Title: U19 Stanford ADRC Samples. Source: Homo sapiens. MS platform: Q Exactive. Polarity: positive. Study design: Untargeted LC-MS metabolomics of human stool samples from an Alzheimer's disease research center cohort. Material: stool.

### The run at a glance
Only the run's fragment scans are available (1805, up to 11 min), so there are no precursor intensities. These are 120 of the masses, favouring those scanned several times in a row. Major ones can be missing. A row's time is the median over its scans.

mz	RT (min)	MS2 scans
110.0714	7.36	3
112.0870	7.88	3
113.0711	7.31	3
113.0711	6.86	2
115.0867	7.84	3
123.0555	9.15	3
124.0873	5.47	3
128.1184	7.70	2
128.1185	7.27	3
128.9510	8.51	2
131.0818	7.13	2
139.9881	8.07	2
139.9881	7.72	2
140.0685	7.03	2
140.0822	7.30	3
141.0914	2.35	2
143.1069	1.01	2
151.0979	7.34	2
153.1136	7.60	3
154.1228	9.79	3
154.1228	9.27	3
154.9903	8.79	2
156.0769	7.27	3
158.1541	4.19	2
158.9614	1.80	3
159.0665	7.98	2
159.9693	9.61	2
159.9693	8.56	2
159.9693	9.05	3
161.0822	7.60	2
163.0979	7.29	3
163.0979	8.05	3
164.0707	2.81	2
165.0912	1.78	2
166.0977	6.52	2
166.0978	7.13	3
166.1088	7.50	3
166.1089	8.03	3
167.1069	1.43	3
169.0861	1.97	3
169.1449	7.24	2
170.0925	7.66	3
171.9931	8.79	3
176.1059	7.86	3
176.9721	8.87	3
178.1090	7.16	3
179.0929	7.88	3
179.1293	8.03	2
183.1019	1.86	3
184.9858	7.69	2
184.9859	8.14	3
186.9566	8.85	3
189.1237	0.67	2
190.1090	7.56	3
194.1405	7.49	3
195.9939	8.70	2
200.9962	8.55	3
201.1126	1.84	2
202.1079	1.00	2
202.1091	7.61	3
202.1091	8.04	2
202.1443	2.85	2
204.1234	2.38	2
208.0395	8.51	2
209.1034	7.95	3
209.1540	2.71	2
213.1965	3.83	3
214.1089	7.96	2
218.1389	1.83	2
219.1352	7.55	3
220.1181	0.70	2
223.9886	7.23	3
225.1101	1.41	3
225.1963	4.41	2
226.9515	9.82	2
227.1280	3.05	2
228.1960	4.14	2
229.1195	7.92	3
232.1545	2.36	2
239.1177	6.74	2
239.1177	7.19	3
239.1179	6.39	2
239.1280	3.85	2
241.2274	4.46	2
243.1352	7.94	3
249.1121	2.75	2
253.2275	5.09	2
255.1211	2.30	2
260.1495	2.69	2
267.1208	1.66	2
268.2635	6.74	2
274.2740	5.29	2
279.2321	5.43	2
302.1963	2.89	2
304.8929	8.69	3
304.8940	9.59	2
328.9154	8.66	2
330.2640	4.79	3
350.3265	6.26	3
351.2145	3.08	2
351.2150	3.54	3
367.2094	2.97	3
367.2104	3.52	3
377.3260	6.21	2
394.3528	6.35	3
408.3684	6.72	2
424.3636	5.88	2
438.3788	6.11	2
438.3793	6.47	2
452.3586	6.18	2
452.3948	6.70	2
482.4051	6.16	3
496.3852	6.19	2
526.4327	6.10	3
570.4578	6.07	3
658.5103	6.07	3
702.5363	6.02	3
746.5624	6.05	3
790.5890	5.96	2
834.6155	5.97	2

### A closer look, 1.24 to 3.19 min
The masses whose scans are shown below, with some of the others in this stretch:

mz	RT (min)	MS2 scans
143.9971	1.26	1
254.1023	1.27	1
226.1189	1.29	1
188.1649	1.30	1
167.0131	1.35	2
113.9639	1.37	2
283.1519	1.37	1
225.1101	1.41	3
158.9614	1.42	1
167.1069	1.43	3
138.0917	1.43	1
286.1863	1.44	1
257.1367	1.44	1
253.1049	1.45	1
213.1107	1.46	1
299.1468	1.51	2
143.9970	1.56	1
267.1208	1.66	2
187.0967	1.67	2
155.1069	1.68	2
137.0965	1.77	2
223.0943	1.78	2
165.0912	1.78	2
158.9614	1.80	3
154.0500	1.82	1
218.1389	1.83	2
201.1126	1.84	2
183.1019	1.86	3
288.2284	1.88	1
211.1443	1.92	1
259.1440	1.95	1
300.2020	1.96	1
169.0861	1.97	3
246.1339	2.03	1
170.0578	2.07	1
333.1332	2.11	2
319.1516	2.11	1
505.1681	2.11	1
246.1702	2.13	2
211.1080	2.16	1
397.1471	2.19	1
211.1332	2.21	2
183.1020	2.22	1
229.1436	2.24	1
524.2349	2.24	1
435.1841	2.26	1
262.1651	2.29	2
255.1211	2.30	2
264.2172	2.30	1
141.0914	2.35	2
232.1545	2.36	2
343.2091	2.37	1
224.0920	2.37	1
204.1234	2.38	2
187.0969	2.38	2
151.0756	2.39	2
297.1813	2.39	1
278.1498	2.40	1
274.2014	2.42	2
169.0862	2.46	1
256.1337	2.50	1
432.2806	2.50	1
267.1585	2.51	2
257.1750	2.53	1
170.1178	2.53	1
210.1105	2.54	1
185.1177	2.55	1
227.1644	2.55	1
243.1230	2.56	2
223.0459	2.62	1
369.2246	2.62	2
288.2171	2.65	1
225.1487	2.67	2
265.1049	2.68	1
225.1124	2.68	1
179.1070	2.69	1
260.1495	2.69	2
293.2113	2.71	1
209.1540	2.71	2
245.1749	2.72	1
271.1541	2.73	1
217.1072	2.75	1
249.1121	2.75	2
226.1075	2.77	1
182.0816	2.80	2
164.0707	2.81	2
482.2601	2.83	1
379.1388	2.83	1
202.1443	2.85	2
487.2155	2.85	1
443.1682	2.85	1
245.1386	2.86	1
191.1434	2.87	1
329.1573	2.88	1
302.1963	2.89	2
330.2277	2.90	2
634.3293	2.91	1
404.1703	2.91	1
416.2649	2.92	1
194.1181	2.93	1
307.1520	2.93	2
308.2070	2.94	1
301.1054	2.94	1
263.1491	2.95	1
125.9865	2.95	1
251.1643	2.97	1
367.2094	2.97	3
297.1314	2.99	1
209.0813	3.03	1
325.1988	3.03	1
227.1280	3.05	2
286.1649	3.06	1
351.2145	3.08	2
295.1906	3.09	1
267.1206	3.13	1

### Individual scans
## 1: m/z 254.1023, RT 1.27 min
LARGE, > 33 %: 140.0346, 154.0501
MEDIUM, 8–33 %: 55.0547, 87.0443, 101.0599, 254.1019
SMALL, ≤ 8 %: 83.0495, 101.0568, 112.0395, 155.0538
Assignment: The ion is C12H16NO5+. Confidence 0.99.
Assigned peaks: 55.0547 C4H7+ | 83.0495 C5H7O+ | 87.0443 C4H7O2+ | 101.0599 C5H9O2+ | 112.0395 C5H6NO2+ | 140.0346 C6H6NO3+ | 154.0501 C7H8NO3+ | 254.1019 C12H16NO5+ (precursor)

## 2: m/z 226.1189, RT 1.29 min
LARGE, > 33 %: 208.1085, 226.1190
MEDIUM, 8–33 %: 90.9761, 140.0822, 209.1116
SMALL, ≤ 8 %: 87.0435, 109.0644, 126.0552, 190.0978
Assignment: Ion C10H16N3O3+, likely [M+H]+ of C10H15N3O3; structure open. Confidence 0.96.
Ranked candidates for C10H15N3O3 [M+H]+: O=C(O)CCCn1nc2n(c1=O)CCCC2, p=0.07 | 4-[(4-methoxy-6-methylpyrimidin-2-yl)amino]butanoic acid, COc1cc(C)nc(NCCCC(=O)O)n1, p=0.07 | something else, p=0.86
Assigned peaks: 87.0435 C4H7O2+ | 140.0822 C6H10N3O+ | 190.0978 C10H12N3O+ | 208.1085 C10H14N3O2+ | 226.1190 C10H16N3O3+ (precursor)

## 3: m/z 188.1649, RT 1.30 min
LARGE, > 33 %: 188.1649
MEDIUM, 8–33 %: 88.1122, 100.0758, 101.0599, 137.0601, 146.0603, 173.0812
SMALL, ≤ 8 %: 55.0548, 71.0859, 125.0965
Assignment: Ion C10H22NO2+, likely [M+H]+ of C10H21NO2; structure open. Confidence 0.93.
Assigned peaks: 55.0548 C4H7+ | 71.0859 C5H11+ | 88.1122 C5H14N+ | 100.0758 C5H10NO+ | 101.0599 C5H9O2+ | 125.0965 C8H13O+ | 188.1649 C10H22NO2+ (precursor)

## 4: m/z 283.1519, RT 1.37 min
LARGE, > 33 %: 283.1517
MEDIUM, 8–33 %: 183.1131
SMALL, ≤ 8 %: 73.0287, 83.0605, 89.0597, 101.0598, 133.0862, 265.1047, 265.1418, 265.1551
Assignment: Best ion formula, uncertain: C13H24NaO5+. The call may need more than this one scan.

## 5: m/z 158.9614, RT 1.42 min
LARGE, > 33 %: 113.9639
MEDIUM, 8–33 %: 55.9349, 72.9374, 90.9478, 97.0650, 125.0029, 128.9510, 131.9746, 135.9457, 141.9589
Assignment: Reads as salt cluster ion. Confidence 0.80.

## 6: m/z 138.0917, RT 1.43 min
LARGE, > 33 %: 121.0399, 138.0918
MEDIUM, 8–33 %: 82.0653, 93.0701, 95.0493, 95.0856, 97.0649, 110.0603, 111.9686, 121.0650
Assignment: Best ion formula, uncertain: C8H12NO+.

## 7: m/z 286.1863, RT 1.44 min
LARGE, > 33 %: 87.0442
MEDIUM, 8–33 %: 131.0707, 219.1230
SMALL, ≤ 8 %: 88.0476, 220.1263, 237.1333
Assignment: Ion C11H28NO7+, likely [M+NH4]+ of C11H24O7; structure open. Confidence 0.71.
Ranked candidates for C11H24O7 [M+NH4]+: COC(O)COCCOCCOCCOCCO, p=0.15 | something else, p=0.85
Assigned peaks: 87.0442 C4H7O2+ | 131.0707 C6H11O3+ | 219.1230 C10H19O5+

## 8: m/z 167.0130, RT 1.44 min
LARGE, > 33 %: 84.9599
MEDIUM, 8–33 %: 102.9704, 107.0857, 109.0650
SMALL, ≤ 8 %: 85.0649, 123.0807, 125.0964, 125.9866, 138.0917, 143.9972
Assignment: Probably not a sample metabolite as such: calcium adduct ion, CaC5H7N2O2+. Confidence 0.54.

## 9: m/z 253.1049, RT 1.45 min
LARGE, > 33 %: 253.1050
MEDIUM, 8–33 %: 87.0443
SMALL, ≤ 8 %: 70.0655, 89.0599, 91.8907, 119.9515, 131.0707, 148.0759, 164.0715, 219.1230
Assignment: Small ions: 131.0707 C6H11O3+, 89.0599 C4H9O2+, 87.0443 C4H7O2+, 70.0655 C4H8N+. Often a marker: 70.0655 (proline immonium); isomers are possible.

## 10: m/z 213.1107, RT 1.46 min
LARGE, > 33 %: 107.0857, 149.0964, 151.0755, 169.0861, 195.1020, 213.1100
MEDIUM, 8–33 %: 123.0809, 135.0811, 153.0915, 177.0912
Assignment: Small ions: 153.0915 C9H13O2+, 149.0964 C10H13O+, 123.0809 C8H11O+, 107.0857 C8H11+.

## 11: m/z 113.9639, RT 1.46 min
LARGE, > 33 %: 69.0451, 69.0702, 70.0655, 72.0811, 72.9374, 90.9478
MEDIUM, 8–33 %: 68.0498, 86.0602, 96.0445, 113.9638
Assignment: Probably not a sample metabolite as such: iron adduct ion, FeC2H4NO+. Confidence 0.97.

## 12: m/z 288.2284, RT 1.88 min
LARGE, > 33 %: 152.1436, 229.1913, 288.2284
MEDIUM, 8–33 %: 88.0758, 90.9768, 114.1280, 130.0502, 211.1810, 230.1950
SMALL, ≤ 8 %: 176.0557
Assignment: Formula candidates: C14H30N3O3+, score 0.86. The first would be C14H29N3O3 as [M+H]+. Assuming C14H30N3O3+: peaks explained: 229.1913 C12H25N2O2+, 211.1810 C12H23N2O+, 152.1436 C10H18N+, 130.0502 C5H8NO3+, 114.1280 C7H16N+, 88.0758 C4H10NO+.

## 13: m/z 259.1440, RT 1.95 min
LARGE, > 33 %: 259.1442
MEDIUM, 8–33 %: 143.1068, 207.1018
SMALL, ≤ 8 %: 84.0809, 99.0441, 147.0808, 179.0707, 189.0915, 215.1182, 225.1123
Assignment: Best ion formula, uncertain: C15H19N2O2+. Another ion of the same compound would help confirm this. Confidence 0.52.
Assigned peaks: 84.0809 C5H10N+ | 99.0441 C5H7O2+ | 143.1068 C8H15O2+ | 147.0808 C10H11O+ | 189.0915 C12H13O2+ | 215.1182 C13H15N2O+ | 259.1442 C15H19N2O2+ (precursor)

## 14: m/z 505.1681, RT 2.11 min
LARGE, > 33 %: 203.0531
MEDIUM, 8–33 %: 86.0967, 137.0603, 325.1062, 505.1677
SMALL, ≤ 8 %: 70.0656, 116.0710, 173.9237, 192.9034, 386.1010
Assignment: Small ions: 137.0603 C8H9O2+, 116.0710 C5H10NO2+, 86.0967 C5H12N+, 70.0656 C4H8N+.

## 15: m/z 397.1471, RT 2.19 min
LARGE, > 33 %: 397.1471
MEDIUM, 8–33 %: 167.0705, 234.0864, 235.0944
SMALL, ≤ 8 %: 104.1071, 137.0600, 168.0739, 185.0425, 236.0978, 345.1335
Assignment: [M+Na]+ of C17H26O9; a weak lead is Dihydrosyringin, COc1cc(CCCO)cc(OC)c1OC1OC(CO)C(O)C(O)C1O or something close to it. Confidence 0.51.
Ranked candidates for C17H26O9 [M+Na]+: Dihydrosyringin, COc1cc(CCCO)cc(OC)c1OC1OC(CO)C(O)C(O)C1O, p=0.41 | something else, p=0.59
Assigned peaks: 137.0600 C8H9O2+ | 167.0705 C9H11O3+ | 185.0425 C6H10NaO5+ | 234.0864 C11H15NaO4+• | 235.0944 C11H16NaO4+ | 397.1471 C17H26NaO9+ (precursor)

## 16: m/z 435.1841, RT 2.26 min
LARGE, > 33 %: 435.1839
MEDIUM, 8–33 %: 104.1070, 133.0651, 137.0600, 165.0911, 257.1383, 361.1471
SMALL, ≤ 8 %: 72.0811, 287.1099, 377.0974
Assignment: Small ions: 137.0600 C8H9O2+, 104.1070 C5H14NO+, 72.0811 C4H10N+. Often a marker: 104.1070 (choline); isomers are possible.

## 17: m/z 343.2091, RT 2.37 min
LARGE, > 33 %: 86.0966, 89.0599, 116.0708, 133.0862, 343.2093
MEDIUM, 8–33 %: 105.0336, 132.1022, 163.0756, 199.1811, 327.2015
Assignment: Small ions: 133.0862 C6H13O3+, 132.1022 C6H14NO2+, 116.0708 C5H10NO2+, 89.0599 C4H9O2+, 86.0966 C5H12N+. Often a marker: 133.0862 (polyethylene glycol unit), 89.0599 (polyethylene glycol unit), 86.0966 (leucine or isoleucine immonium); isomers are possible.

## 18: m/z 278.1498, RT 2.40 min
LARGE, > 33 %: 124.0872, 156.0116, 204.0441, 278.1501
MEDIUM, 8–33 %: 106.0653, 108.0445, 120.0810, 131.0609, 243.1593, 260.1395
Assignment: Losses from the precursor: H2O to 260.1395. Small ions: 131.0609 C8H7N2+, 124.0872 C6H10N3+, 120.0810 C8H10N+, 108.0445 C6H6NO+, 106.0653 C7H8N+. Often a marker: 120.0810 (phenylalanine immonium); isomers are possible.

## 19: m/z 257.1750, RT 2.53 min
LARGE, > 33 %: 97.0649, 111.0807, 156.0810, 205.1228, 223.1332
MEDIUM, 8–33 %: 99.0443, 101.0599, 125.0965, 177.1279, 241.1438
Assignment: The ion is C14H25O4+. Confidence 0.98.
Assigned peaks: 97.0649 C6H9O+ | 99.0443 C5H7O2+ | 101.0599 C5H9O2+ | 111.0807 C7H11O+ | 125.0965 C8H13O+ | 177.1279 C12H17O+ | 205.1228 C13H17O2+ | 223.1332 C13H19O3+ | 241.1438 C13H21O4+

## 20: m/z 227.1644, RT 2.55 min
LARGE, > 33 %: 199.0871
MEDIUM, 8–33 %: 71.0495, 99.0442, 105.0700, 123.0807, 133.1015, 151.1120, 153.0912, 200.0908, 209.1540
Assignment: Ion C13H23O3+, likely [M+H]+ of C13H22O3; structure open. Confidence 0.93.
Assigned peaks: 71.0495 C4H7O+ | 99.0442 C5H7O2+ | 105.0700 C8H9+ | 123.0807 C8H11O+ | 133.1015 C10H13+ | 151.1120 C10H15O+ | 153.0912 C9H13O2+ | 209.1540 C13H21O2+

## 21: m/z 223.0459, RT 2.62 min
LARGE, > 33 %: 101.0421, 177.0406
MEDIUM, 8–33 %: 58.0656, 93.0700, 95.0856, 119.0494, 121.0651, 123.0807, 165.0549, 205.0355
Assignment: Ion C8H15O3S2+, likely [M+H]+ of C8H14O3S2; structure open. Confidence 0.96.
Ranked candidates for C8H14O3S2 [M+H]+: O=C(O)C(O)CCCC1CCSS1 (in silico), p=0.16 | 5-(1-oxodithiolan-3-yl)pentanoic acid, O=C(O)CCCCC1CC[S+]([O-])S1, p=0.07 | 2-(dithiolan-4-yl)-2-hydroxypentanoic acid, CCCC(O)(C(=O)O)C1CSSC1, p=0.03 | 5-(2-oxodithiolan-3-yl)pentanoic acid, O=C(O)CCCCC1CCS[S+]1[O-], p=0.03 | 5-(5-hydroxydithiolan-3-yl)pentanoic acid, O=C(O)CCCCC1CC(O)SS1, p=0.03 | something else, p=0.68
Assigned peaks: 93.0700 C7H9+ | 95.0856 C7H11+ | 101.0421 C5H9S+ | 119.0494 C8H7O+ | 121.0651 C8H9O+ | 123.0807 C8H11O+ | 177.0406 C7H13OS2+ | 205.0355 C8H13O2S2+

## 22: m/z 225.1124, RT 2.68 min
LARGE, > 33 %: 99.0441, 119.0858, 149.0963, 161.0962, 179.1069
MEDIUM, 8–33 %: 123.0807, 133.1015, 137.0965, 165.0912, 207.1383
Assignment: The ion is C12H17O4+. Confidence 1.00.
Assigned peaks: 99.0441 C5H7O2+ | 119.0858 C9H11+ | 123.0807 C8H11O+ | 133.1015 C10H13+ | 137.0965 C9H13O+ | 149.0963 C10H13O+ | 161.0962 C11H13O+ | 165.0912 C10H13O2+ | 179.1069 C11H15O2+

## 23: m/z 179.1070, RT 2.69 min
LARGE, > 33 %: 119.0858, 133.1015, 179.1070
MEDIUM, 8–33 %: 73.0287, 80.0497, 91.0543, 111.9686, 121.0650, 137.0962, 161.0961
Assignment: The ion is C11H15O2+. Confidence 1.00.
Assigned peaks: 73.0287 C3H5O2+ | 91.0543 C7H7+ | 119.0858 C9H11+ | 121.0650 C8H9O+ | 133.1015 C10H13+ | 137.0962 C9H13O+ | 161.0961 C11H13O+ | 179.1070 C11H15O2+ (precursor)

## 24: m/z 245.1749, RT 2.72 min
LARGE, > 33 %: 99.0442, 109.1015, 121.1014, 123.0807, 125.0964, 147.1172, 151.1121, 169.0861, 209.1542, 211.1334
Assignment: Ion C13H25O4+, likely [M+H]+ of C13H24O4; structure open. Confidence 0.94.
Assigned peaks: 99.0442 C5H7O2+ | 109.1015 C8H13+ | 121.1014 C9H13+ | 123.0807 C8H11O+ | 125.0964 C8H13O+ | 147.1172 C11H15+ | 151.1121 C10H15O+ | 209.1542 C13H21O2+ | 211.1334 C12H19O3+

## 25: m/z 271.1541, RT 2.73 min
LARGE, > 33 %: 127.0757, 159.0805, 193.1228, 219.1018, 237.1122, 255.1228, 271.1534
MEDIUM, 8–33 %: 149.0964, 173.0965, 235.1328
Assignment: The ion is C14H23O5+. Confidence 0.91.
Assigned peaks: 127.0757 C7H11O2+ | 149.0964 C10H13O+ | 159.0805 C11H11O+ | 173.0965 C12H13O+ | 193.1228 C12H17O2+ | 219.1018 C13H15O3+ | 235.1328 C14H19O3+ | 237.1122 C13H17O4+ | 255.1228 C13H19O5+ | 271.1534 C14H23O5+ (precursor)

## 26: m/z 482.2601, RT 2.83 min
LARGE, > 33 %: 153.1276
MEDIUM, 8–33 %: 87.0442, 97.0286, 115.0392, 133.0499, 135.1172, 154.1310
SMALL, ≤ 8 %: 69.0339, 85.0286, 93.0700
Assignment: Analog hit: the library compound | CC(O)C=CC1C(C)CC(OC2OC(COC3OCC(O)(CO)C3O)C(O)C(O)C2O)CC1(C)C | [M+NH4]+ | delta -42.0470 | -C3H6. Ion C21H40NO11+, neutral C21H36O11. Treat the relationship as a lead only.
Assigned peaks: 69.0339 C4H5O+ | 85.0286 C4H5O2+ | 87.0442 C4H7O2+ | 93.0700 C7H9+ | 97.0286 C5H5O2+ | 115.0392 C5H7O3+ | 133.0499 C5H9O4+ | 135.1172 C10H15+ | 153.1276 C10H17O+

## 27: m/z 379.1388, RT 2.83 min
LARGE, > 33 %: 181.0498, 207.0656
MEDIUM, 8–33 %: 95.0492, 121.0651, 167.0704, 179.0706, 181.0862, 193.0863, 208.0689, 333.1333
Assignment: Best ion formula, uncertain: C19H23O8+. Confidence 0.69.
Assigned peaks: 95.0492 C6H7O+ | 121.0651 C8H9O+ | 167.0704 C9H11O3+ | 179.0706 C10H11O3+ | 181.0498 C9H9O4+ | 181.0862 C10H13O3+ | 193.0863 C11H13O3+ | 207.0656 C11H11O4+ | 333.1333 C18H21O6+

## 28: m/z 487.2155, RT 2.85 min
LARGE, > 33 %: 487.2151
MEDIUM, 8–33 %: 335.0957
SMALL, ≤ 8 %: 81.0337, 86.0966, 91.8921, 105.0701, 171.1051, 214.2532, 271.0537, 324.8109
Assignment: Appears at about the same time as scan 26, and the two masses fit one molecule, C21H36O11, as [M+NH4]+ there and [M+Na]+ here. Without that clue: Small ions: 105.0701 C8H9+, 86.0966 C5H12N+, 81.0337 C5H5O+. Often a marker: 86.0966 (leucine or isoleucine immonium); isomers are possible.

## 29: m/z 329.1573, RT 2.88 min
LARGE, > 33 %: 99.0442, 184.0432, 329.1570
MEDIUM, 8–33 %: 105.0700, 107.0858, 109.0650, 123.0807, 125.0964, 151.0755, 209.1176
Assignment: The ion is C14H26NaO7+. Another ion of the same compound would help confirm this. Confidence 0.91.
Assigned peaks: 99.0442 C5H7O2+ | 105.0700 C8H9+ | 107.0858 C8H11+ | 109.0650 C7H9O+ | 123.0807 C8H11O+ | 125.0964 C8H13O+ | 151.0755 C9H11O2+ | 209.1176 C12H17O3+ | 329.1570 C14H26NaO7+ (precursor)

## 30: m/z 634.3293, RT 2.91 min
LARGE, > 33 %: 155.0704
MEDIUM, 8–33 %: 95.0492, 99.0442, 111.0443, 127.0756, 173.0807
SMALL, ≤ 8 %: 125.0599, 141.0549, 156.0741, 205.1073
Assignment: Ion C26H52NO16+, likely [M+NH4]+ of C26H48O16; structure open. Confidence 0.92. Class: Organooxygen compounds.
Ranked candidates for C26H48O16 [M+NH4]+: COCC1OC(OC2C(COC)OC(OC3C(CO)OC(O)C(OC)C3OC)C(OC)C2OC)C(OC)C(OC)C1O (in silico), p=0.07 | COCC1OC(OC2C(COC)OC(OC3C(COC)OC(O)C(OC)C3OC)C(OC)C2OC)C(O)C(OC)C1O (in silico), p=0.04 | something else, p=0.89
Assigned peaks: 95.0492 C6H7O+ | 99.0442 C5H7O2+ | 111.0443 C6H7O2+ | 125.0599 C7H9O2+ | 127.0756 C7H11O2+ | 141.0549 C7H9O3+ | 155.0704 C8H11O3+ | 173.0807 C8H13O4+ | 205.1073 C9H17O5+

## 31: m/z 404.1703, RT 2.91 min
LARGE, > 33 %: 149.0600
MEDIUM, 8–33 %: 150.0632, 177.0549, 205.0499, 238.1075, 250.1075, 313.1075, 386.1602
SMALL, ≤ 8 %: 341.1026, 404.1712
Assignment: The ion is C21H26NO7+. Confidence 0.99.
Assigned peaks: 149.0600 C9H9O2+ | 177.0549 C10H9O3+ | 205.0499 C11H9O4+ | 238.1075 C12H16NO4+ | 250.1075 C13H16NO4+ | 313.1075 C18H17O5+ | 341.1026 C19H17O6+ | 386.1602 C21H24NO6+ | 404.1712 C21H26NO7+ (precursor)

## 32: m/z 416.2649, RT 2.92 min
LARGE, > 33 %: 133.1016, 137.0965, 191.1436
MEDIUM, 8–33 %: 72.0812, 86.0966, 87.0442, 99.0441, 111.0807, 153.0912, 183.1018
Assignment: Ion C21H38NO7+, likely [M+NH4]+ of C21H34O7; structure open. Confidence 0.92.
Assigned peaks: 87.0442 C4H7O2+ | 99.0441 C5H7O2+ | 111.0807 C7H11O+ | 133.1016 C10H13+ | 137.0965 C9H13O+ | 153.0912 C9H13O2+ | 183.1018 C10H15O3+ | 191.1436 C13H19O+

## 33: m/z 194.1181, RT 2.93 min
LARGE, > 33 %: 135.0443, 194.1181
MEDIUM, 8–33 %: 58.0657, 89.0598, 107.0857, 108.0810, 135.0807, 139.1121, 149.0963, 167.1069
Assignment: Best ion formula, uncertain: C11H16NO2+. Confidence 0.89.
Assigned peaks: 58.0657 C3H8N+ | 107.0857 C8H11+ | 108.0810 C7H10N+ | 135.0443 C8H7O2+ | 135.0807 C9H11O+ | 139.1121 C9H15O+ | 149.0963 C10H13O+ | 167.1069 C10H15O2+ | 194.1181 C11H16NO2+ (precursor)

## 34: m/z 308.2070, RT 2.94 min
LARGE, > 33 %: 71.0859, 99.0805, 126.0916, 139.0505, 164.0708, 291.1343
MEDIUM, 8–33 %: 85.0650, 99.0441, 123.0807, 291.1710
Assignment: Best ion formula, uncertain: C14H30NO6+. A better scan would help confirm this. Confidence 0.76.
Assigned peaks: 71.0859 C5H11+ | 85.0650 C5H9O+ | 99.0441 C5H7O2+ | 99.0805 C6H11O+ | 123.0807 C8H11O+ | 164.0708 C9H10NO2+

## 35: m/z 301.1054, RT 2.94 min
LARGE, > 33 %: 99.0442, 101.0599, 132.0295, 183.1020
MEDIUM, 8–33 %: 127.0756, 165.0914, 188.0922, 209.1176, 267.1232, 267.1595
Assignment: Best ion formula, uncertain: C12H22KO6+. Another ion of the same compound would help confirm this. Confidence 0.89.
Assigned peaks: 99.0442 C5H7O2+ | 101.0599 C5H9O2+ | 127.0756 C7H11O2+ | 165.0914 C10H13O2+ | 183.1020 C10H15O3+ | 209.1176 C12H17O3+

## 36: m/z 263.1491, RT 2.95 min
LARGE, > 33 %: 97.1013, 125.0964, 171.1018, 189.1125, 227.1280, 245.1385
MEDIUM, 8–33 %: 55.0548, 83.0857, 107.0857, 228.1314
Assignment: Level 3: C12H22O6 | [M+H]+ | MG 9:1;O2 or isomer. Compound class: monoacylglycerol.
Assigned peaks: 55.0548 C4H7+ | 83.0857 C6H11+ | 97.1013 C7H13+ | 107.0857 C8H11+ | 125.0964 C8H13O+ | 171.1018 C9H15O3+ | 189.1125 C9H17O4+ | 227.1280 C12H19O4+ | 245.1385 C12H21O5+

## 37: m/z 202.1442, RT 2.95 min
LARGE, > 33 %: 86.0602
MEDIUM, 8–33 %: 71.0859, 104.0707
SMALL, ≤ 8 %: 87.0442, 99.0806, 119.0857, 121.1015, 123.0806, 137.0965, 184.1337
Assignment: [M+H]+ of C10H19NO3; a weak lead is GABA-C6:0, CCCCCC(=O)NCCCC(=O)O or something close to it. This structure is predicted, not taken from a compound database. Confidence 0.63. Class: Carboxylic acids and derivatives.
Assigned peaks: 71.0859 C5H11+ | 86.0602 C4H8NO+ | 87.0442 C4H7O2+ | 99.0806 C6H11O+ | 104.0707 C4H10NO2+ | 119.0857 C9H11+ | 121.1015 C9H13+ | 123.0806 C8H11O+ | 137.0965 C9H13O+ | 184.1337 C10H18NO2+

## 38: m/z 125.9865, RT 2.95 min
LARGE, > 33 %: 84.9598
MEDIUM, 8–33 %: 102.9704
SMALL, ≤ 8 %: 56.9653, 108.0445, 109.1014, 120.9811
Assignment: Probably not a sample metabolite as such: calcium adduct ion, CaC3H4NO2+. Confidence 0.65.

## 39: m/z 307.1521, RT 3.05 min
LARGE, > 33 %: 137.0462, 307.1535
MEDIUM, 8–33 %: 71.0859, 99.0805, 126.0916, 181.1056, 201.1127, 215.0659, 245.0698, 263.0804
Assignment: Best ion formula, uncertain: C15H24NaO5+.

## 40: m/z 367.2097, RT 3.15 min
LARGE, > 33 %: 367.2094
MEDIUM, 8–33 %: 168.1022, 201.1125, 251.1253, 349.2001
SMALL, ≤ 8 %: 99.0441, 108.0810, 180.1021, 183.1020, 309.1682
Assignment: Best ion formula, uncertain: C18H32NaO6+. A better scan would help confirm this. Confidence 0.75.
Assigned peaks: 99.0441 C5H7O2+ | 183.1020 C10H15O3+ | 201.1125 C10H17O4+ | 251.1253 C12H20NaO4+ | 309.1682 C15H26NaO5+ | 349.2001 C18H30NaO5+ | 367.2094 C18H32NaO6+ (precursor)

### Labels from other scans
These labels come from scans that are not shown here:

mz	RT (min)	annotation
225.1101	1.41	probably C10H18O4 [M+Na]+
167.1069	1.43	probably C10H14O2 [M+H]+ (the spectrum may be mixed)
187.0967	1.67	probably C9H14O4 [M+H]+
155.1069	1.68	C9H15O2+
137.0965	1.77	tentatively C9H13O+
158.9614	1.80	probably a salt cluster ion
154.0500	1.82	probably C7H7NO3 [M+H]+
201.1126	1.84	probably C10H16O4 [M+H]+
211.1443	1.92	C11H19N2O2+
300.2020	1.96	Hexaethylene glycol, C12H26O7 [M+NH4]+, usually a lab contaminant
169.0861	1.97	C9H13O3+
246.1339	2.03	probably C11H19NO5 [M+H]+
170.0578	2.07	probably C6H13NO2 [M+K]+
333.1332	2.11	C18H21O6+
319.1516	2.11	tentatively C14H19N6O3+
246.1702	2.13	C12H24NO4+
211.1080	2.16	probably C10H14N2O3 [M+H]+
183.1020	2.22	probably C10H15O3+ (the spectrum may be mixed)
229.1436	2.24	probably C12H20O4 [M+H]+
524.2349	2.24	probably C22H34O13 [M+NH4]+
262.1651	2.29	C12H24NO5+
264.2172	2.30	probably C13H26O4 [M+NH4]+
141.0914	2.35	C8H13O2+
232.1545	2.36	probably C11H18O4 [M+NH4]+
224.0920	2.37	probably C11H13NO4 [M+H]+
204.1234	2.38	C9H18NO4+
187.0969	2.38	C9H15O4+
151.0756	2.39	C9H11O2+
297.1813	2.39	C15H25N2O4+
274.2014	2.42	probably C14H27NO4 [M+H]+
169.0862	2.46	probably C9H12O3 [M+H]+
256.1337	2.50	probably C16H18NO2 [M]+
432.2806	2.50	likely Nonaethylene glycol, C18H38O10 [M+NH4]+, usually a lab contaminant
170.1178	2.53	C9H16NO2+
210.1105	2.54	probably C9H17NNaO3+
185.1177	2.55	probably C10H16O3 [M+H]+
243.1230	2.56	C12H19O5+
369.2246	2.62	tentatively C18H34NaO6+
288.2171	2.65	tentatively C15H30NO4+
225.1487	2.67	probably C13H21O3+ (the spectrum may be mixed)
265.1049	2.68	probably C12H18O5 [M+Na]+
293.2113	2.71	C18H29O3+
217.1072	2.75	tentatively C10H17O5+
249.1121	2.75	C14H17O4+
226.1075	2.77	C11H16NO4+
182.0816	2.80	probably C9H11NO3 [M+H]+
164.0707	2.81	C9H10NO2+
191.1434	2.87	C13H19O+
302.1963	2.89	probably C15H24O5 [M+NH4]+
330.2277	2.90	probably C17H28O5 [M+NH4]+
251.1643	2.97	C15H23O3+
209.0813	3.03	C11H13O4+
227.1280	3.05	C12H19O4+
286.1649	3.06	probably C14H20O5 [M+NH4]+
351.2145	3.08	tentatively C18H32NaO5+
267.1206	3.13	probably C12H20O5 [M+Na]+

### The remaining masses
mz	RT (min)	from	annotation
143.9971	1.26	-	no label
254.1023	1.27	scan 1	C12H16NO5+
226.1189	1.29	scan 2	probably C10H15N3O3 [M+H]+
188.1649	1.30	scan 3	probably C10H21NO2 [M+H]+
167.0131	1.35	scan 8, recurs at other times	probably a calcium adduct ion (perhaps background, or a peak's tail)
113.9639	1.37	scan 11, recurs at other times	probably an iron adduct ion (perhaps background, or a peak's tail)
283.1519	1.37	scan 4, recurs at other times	tentatively C13H24NaO5+ (perhaps background, or a peak's tail)
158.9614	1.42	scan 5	probably a salt cluster ion
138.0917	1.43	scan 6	tentatively C8H12NO+
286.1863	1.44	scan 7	probably C11H24O7 [M+NH4]+
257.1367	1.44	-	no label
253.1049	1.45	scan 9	no label
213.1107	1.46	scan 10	no label
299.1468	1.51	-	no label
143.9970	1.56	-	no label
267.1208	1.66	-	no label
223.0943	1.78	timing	probably [M+Na]+ of the molecule that gives 201.1126 (C10H16O4)
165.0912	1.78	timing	probably [M+H-2H2O]+ of the molecule that gives 201.1126 (C10H16O4)
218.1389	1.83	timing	probably [M+NH4]+ of the molecule that gives 201.1126 (C10H16O4)
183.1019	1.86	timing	probably [M+H-H2O]+ of the molecule that gives 201.1126 (C10H16O4)
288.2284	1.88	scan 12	no label
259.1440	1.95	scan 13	tentatively C15H19N2O2+
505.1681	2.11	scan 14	no label
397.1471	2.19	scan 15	tentatively Dihydrosyringin or an isomer, C17H26O9 [M+Na]+
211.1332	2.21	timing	probably [M+H-H2O]+ of the molecule that gives 229.1436 (C12H20O4)
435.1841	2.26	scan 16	no label
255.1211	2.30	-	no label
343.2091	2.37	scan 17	no label
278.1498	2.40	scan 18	no label
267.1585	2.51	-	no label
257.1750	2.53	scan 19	C14H25O4+
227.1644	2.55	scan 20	probably C13H22O3 [M+H]+
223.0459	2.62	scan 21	probably C8H14O3S2 [M+H]+
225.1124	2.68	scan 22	C12H17O4+
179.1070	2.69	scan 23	C11H15O2+
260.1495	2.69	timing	probably [M+NH4]+ of the molecule that gives 265.1049 (C12H18O5)
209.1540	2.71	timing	probably [M+H-2H2O]+ of the molecule that gives 245.1749 (C13H24O4)
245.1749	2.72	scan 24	probably C13H24O4 [M+H]+
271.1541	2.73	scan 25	C14H23O5+
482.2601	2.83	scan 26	probably C21H36O11 [M+NH4]+
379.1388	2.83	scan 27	tentatively C19H23O8+
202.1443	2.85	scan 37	tentatively GABA-C6:0 or an isomer, C10H19NO3 [M+H]+
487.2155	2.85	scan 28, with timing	probably [M+Na]+ of the molecule that gives 482.2601 (C21H36O11)
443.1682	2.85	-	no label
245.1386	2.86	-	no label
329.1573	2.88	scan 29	probably C14H26NaO7+
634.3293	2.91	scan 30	probably C26H48O16 [M+NH4]+
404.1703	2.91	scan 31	C21H26NO7+
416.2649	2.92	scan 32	probably C21H34O7 [M+NH4]+
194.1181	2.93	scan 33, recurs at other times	tentatively C11H16NO2+ (perhaps background, or a peak's tail)
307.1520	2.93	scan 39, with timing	probably [M+Na]+ of the molecule that gives 302.1963 (C15H24O5)
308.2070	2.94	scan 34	tentatively C14H30NO6+
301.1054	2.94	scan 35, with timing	probably [M+K]+ of the molecule that gives 263.1491 (tentatively MG 9:1;O2 or an isomer)
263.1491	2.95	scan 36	tentatively MG 9:1;O2 or an isomer, C12H22O6 [M+H]+
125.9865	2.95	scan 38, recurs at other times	probably a calcium adduct ion (perhaps background, or a peak's tail)
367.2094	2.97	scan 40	tentatively C18H32NaO6+
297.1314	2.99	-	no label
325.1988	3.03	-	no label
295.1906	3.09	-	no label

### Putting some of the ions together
- At 1.84 min, 5 masses probably come from one molecule, C10H16O4: 201.1126 [M+H]+, 223.0943 [M+Na]+, 218.1389 [M+NH4]+, 183.1019 [M+H-H2O]+ and 165.0912 [M+H-2H2O]+.
- At 2.24 min, 2 masses probably come from one molecule, C12H20O4: 229.1436 [M+H]+ and 211.1332 [M+H-H2O]+.
- At 2.68 min, 2 masses probably come from one molecule, C12H18O5: 265.1049 [M+Na]+ and 260.1495 [M+NH4]+.
- At 2.72 min, 2 masses probably come from one molecule, C13H24O4: 245.1749 [M+H]+ and 209.1540 [M+H-2H2O]+.
- At 2.83 min, 2 masses probably come from one molecule, C21H36O11: 482.2601 [M+NH4]+ and 487.2155 [M+Na]+.
- At 2.89 min, 2 masses probably come from one molecule, C15H24O5: 302.1963 [M+NH4]+ and 307.1520 [M+Na]+.
- At 2.95 min, 2 masses probably come from one molecule, tentatively MG 9:1;O2 or an isomer (C12H22O6): 263.1491 [M+H]+ and 301.1054 [M+K]+.